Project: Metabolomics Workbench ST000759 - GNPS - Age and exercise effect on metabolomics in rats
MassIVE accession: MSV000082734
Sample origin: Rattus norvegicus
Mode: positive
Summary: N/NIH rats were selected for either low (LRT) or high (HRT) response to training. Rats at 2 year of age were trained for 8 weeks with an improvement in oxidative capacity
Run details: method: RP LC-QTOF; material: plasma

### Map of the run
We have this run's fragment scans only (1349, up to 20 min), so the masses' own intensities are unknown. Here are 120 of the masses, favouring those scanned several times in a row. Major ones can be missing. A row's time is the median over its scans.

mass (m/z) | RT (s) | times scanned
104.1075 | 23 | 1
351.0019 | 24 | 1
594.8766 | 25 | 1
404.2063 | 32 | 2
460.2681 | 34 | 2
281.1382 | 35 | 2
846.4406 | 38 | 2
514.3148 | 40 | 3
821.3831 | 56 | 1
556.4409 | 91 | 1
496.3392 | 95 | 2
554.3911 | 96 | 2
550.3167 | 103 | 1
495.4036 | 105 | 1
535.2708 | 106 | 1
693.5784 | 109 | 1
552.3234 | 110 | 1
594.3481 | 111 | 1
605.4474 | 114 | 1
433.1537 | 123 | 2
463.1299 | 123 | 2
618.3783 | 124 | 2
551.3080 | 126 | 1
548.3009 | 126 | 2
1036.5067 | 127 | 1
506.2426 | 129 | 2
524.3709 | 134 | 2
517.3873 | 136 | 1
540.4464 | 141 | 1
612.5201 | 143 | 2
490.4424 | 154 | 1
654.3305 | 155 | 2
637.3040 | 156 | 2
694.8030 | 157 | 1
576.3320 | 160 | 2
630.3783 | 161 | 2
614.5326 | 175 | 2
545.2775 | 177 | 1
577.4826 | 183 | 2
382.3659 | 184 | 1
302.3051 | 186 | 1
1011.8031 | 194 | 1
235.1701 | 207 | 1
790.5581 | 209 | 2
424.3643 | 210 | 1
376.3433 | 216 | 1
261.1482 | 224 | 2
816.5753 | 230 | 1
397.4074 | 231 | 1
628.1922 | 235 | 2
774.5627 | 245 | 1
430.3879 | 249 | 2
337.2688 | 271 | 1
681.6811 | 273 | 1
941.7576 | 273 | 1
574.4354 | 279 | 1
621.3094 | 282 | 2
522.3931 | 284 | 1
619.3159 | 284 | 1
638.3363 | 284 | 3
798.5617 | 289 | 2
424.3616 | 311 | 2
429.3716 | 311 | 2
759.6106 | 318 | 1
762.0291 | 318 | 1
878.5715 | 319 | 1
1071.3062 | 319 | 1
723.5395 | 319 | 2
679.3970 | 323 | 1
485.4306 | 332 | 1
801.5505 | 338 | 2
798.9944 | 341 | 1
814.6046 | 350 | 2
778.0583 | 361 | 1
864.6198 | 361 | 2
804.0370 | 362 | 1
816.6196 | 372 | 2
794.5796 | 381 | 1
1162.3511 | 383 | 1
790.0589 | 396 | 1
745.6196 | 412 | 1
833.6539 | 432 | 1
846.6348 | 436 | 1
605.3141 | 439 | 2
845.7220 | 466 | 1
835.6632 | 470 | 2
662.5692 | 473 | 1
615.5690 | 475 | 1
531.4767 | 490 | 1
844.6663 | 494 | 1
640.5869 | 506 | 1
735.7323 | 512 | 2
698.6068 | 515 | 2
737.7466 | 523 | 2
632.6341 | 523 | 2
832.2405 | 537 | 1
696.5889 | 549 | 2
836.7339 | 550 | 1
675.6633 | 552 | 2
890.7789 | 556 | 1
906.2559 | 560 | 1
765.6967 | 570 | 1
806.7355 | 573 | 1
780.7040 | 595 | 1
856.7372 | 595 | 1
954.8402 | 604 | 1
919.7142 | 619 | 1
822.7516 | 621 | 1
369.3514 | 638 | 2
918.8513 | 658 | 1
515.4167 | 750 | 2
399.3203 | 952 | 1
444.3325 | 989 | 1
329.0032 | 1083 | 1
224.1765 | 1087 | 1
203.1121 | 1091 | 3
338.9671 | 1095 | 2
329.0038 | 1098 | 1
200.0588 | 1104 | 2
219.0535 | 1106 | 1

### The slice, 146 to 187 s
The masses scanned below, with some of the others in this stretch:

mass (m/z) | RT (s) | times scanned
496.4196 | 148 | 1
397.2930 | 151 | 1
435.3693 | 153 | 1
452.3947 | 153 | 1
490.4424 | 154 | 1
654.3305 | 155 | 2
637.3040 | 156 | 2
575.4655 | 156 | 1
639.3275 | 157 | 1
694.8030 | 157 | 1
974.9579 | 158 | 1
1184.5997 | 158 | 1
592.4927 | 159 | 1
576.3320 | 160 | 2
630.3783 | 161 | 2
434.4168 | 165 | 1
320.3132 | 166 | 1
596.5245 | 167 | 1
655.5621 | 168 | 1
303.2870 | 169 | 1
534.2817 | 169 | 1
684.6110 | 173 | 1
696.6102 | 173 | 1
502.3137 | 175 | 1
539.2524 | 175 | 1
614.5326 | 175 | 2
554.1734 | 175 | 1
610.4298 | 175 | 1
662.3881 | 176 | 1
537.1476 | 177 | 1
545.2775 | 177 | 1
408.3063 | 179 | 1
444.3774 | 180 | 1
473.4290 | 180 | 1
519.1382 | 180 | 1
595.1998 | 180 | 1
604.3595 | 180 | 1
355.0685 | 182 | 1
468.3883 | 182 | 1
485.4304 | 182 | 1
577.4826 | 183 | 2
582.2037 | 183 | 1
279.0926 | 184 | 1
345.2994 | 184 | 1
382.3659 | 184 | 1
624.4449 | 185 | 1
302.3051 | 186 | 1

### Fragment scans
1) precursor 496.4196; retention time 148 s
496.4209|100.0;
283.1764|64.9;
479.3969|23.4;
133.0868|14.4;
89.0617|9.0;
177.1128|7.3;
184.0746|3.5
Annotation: Ion C26H58NO7+, likely [M+NH4]+ of C26H54O7; structure open. (p = 0.99). Class: Organooxygen compounds.
Peak formulas, by exact mass:
  496.4209: C26H58NO7+ (precursor)
  479.3969: C26H55O7+ loss of NH3
  283.1764: C12H27O7+

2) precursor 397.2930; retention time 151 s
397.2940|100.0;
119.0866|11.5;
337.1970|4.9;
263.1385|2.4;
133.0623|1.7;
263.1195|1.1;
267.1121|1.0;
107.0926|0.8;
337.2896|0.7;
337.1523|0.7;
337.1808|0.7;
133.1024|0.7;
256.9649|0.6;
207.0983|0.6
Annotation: Ion C21H42NaO5+, likely [M+Na]+ of C21H42O5; structure open. Another ion of the same compound would help confirm this. (p = 0.74).
Peak formulas, by exact mass:
  397.2940: C21H42NaO5+ (precursor)
  133.1024: C10H13+
  119.0866: C9H11+

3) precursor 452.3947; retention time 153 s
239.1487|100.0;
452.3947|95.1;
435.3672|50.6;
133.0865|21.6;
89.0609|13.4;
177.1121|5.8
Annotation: Ion C24H54NO6+, likely [M+NH4]+ of C24H50O6; structure open. (p = 0.98). Class: Organooxygen compounds.
Peak formulas, by exact mass:
  452.3947: C24H54NO6+ (precursor)
  435.3672: C24H51O6+ loss of NH3
  239.1487: C10H23O6+
Chance of each structure for C24H50O6 [M+NH4]+:
  CCCCCCCCCCCCCCOCCOCCOCCOCCOCCO, p=0.43
  CCCCCCCCCCCCC(C)OCCOCCOCCOCCOCCO (in silico), p=0.05
  not listed, p=0.52

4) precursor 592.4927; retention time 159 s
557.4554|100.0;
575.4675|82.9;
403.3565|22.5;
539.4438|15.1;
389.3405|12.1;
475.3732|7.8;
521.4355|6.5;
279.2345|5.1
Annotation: Ion C36H66NO5+, likely [M+NH4]+ of C36H62O5; structure open. (p = 0.93).
Peak formulas, by exact mass:
  575.4675: C36H63O5+ loss of NH3
  557.4554: C36H61O4+ loss of H2O + NH3
  521.4355: C36H57O2+
  403.3565: C27H47O2+
  389.3405: C26H45O2+

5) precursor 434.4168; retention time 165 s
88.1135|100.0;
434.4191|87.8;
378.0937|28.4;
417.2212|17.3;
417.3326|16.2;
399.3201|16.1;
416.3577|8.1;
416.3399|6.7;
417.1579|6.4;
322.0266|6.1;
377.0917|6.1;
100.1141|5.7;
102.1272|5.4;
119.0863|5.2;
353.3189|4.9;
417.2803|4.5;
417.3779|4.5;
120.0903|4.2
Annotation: Low-mass fragments fit 119.0863 C9H11+, 102.1272 C6H16N+. Formula: undetermined. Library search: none.

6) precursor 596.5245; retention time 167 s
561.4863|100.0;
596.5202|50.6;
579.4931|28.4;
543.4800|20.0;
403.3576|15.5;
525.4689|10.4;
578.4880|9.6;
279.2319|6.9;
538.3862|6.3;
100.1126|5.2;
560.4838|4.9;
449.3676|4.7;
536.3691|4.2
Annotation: Tentative formulas, best first: C36H70NO5+ 0.65. Under C36H70NO5+: peaks explained: 561.4863 C36H65O4+, 543.4800 C36H63O3+, 525.4689 C36H61O2+, 279.2319 C18H31O2+. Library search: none.

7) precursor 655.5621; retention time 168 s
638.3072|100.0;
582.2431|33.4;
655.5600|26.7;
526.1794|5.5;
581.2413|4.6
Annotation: Tentative composition C38H75N2O6+. Another ion of the same compound would help confirm this. Much of the strong signal is not assigned to this ion.

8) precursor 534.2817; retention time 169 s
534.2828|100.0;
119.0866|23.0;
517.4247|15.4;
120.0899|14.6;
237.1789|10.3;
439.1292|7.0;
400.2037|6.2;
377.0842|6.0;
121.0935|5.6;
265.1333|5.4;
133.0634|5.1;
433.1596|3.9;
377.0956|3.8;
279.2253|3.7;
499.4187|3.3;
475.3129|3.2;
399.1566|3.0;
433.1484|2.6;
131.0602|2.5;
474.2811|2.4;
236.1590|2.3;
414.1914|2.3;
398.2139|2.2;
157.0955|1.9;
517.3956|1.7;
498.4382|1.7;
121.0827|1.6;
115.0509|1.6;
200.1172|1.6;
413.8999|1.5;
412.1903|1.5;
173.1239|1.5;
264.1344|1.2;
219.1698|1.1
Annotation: Low-mass fragments fit 131.0602 C8H7N2+, 119.0866 C9H11+. Formula: undetermined. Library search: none.

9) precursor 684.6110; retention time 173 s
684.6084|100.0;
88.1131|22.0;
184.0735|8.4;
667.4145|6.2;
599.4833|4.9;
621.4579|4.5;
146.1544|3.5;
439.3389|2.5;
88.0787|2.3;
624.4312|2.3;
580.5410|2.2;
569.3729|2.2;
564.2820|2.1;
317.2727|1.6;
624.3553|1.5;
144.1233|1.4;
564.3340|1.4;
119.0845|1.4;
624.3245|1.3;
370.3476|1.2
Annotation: Low-mass fragments fit 146.1544 C8H20NO+, 88.1131 C5H14N+. Formula: undetermined. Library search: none.

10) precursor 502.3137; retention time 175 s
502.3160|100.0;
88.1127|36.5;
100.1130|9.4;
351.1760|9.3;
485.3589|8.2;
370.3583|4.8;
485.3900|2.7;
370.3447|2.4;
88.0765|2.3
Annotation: Low-mass fragments fit 100.1130 C6H14N+, 88.1127 C5H14N+, 88.0765 C4H10NO+. Formula: undetermined. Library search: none.

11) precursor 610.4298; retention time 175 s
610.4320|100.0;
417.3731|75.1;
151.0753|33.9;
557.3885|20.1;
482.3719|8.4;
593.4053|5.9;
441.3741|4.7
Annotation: Ion C34H60NO8+, likely [M+NH4]+ of C34H56O8; structure open. (p = 1.00). Class: Prenol lipids.
Peak formulas, by exact mass:
  610.4320: C34H60NO8+ (precursor)
  593.4053: C34H57O8+ loss of NH3
  557.3885: C34H53O6+ loss of 2 H2O + NH3
  482.3719: C24H52NO8+
  441.3741: C30H49O2+
  417.3731: C28H49O2+
  151.0753: C9H11O2+
Chance of each structure for C34H56O8 [M+NH4]+:
  Cc1c(OC2OC(C(=O)O)C(O)C(O)C2O)cc2c(c1C)OC(C)(CCCC(C)CCCC(C)CCCC(C)C)CC2 (in silico), p=0.19
  not listed, p=0.81

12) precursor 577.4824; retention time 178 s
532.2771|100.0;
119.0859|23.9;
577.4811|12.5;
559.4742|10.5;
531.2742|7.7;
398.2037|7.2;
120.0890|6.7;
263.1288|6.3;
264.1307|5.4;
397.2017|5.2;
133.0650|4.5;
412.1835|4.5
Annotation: Losses from the precursor: H2O to 559.4742. Low-mass fragments fit 119.0859 C9H11+. Formula: undetermined. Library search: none.

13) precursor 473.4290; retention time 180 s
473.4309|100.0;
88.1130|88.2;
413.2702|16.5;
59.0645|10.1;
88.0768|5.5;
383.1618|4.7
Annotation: Low-mass fragments fit 88.1130 C5H14N+, 88.0768 C4H10NO+. Tentative formulas, best first: C27H57N2O4+ 0.35. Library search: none.

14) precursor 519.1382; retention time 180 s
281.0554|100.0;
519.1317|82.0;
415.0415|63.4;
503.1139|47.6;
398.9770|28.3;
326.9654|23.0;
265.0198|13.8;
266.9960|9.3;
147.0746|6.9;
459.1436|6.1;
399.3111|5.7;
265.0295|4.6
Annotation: Likely siloxane background ion. (p = 0.95)

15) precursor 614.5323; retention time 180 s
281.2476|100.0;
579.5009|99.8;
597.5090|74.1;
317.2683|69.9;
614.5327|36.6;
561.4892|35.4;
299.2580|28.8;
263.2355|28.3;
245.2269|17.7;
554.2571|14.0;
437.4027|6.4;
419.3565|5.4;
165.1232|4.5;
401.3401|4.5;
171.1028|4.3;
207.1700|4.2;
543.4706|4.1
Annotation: Ion C36H72NO6+, likely [M+NH4]+ of C36H68O6; structure open. (p = 0.89).
Peak formulas, by exact mass:
  614.5327: C36H72NO6+ (precursor)
  597.5090: C36H69O6+ loss of NH3
  579.5009: C36H67O5+ loss of H2O + NH3
  561.4892: C36H65O4+ loss of 2 H2O + NH3
  437.4027: C28H53O3+
  317.2683: C18H37O4+
  299.2580: C18H35O3+
  281.2476: C18H33O2+
  245.2269: C18H29+
  171.1028: C9H15O3+

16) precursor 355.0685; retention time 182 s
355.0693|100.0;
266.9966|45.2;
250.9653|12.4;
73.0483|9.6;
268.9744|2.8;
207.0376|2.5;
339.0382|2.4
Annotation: Likely siloxane background ion. (p = 0.95)

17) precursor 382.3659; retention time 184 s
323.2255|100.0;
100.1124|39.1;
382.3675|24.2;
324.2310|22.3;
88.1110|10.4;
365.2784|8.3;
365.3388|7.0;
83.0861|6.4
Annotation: Ion C24H48NO2+, likely [M+H]+ of C24H47NO2; structure open.

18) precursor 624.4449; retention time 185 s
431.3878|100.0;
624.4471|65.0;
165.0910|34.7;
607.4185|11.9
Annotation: Ion C35H62NO8+, likely [M+NH4]+ of C35H58O8; structure open. (p = 1.00). Class: Prenol lipids.
Peak formulas, by exact mass:
  624.4471: C35H62NO8+ (precursor)
  607.4185: C35H59O8+ loss of NH3
  431.3878: C29H51O2+
  165.0910: C10H13O2+
Chance of each structure for C35H58O8 [M+NH4]+:
  Cc1c(C)c2c(c(C)c1OC1OC(C(=O)O)C(O)C(O)C1O)CCC(C)(CCCC(C)CCCC(C)CCCC(C)C)O2 (in silico), p=0.23
  not listed, p=0.77

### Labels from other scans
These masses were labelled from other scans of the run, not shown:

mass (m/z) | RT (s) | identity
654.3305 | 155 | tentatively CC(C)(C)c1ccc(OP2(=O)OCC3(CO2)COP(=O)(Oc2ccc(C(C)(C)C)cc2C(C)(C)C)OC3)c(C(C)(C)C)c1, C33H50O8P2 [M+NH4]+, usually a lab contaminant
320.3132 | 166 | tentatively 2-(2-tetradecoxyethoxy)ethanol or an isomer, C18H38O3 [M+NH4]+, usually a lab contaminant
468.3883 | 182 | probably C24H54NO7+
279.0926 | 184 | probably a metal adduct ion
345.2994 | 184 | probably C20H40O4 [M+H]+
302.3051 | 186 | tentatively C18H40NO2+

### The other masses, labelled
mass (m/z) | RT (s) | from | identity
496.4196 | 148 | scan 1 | probably C26H54O7 [M+NH4]+, in a PEG-type series, so probably a contaminant
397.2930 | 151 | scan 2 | probably C21H42O5 [M+Na]+
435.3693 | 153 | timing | probably [M+H]+ of the molecule that gives 452.3947 (C24H50O6), in a PEG-type series, so probably a contaminant
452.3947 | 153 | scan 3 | probably C24H50O6 [M+NH4]+, in a PEG-type series, so probably a contaminant
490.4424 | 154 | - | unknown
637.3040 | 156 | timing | probably [M+H]+ of the molecule that gives 654.3305 (C33H50O8P2), usually a lab contaminant
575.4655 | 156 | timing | probably [M+H]+ of the molecule that gives 592.4927 (C36H62O5)
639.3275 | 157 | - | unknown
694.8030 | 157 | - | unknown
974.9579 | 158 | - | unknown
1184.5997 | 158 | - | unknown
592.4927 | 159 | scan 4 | probably C36H62O5 [M+NH4]+
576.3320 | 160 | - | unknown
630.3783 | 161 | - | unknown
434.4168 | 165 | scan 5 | unknown
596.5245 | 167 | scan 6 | unknown
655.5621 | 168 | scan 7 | tentatively C38H75N2O6+ (the spectrum may be mixed)
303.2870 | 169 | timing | probably [M+H]+ of the molecule that gives 320.3132 (tentatively 2-(2-tetradecoxyethoxy)ethanol or an isomer), usually a lab contaminant
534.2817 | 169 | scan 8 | unknown
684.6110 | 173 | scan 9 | unknown
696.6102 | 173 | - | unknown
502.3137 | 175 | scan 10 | unknown
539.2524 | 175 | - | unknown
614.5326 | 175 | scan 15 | probably C36H68O6 [M+NH4]+
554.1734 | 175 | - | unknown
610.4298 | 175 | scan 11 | probably C34H56O8 [M+NH4]+
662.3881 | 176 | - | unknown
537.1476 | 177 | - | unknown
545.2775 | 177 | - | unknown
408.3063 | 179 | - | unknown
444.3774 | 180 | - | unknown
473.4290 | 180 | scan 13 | unknown
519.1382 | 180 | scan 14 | probably a siloxane background ion
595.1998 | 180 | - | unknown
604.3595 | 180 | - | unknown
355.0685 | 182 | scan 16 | probably a siloxane background ion
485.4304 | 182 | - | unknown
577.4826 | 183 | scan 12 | unknown
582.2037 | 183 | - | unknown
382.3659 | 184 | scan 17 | probably C24H47NO2 [M+H]+
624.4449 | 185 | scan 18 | probably C35H58O8 [M+NH4]+

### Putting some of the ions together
- At 153 s, 2 masses probably come from one molecule, C24H50O6, in a PEG-type series, so probably a contaminant: 452.3947 [M+NH4]+ and 435.3693 [M+H]+.
- At 155 s, 2 masses probably come from one molecule, tentatively CC(C)(C)c1ccc(OP2(=O)OCC3(CO2)COP(=O)(Oc2ccc(C(C)(C)C)cc2C(C)(C)C)OC3)c(C(C)(C)C)c1 (C33H50O8P2), usually a lab contaminant: 654.3305 [M+NH4]+ and 637.3040 [M+H]+.
- At 159 s, 2 masses probably come from one molecule, C36H62O5: 592.4927 [M+NH4]+ and 575.4655 [M+H]+.
- At 166 s, 2 masses probably come from one molecule, tentatively 2-(2-tetradecoxyethoxy)ethanol or an isomer (C18H38O3), usually a lab contaminant: 320.3132 [M+NH4]+ and 303.2870 [M+H]+.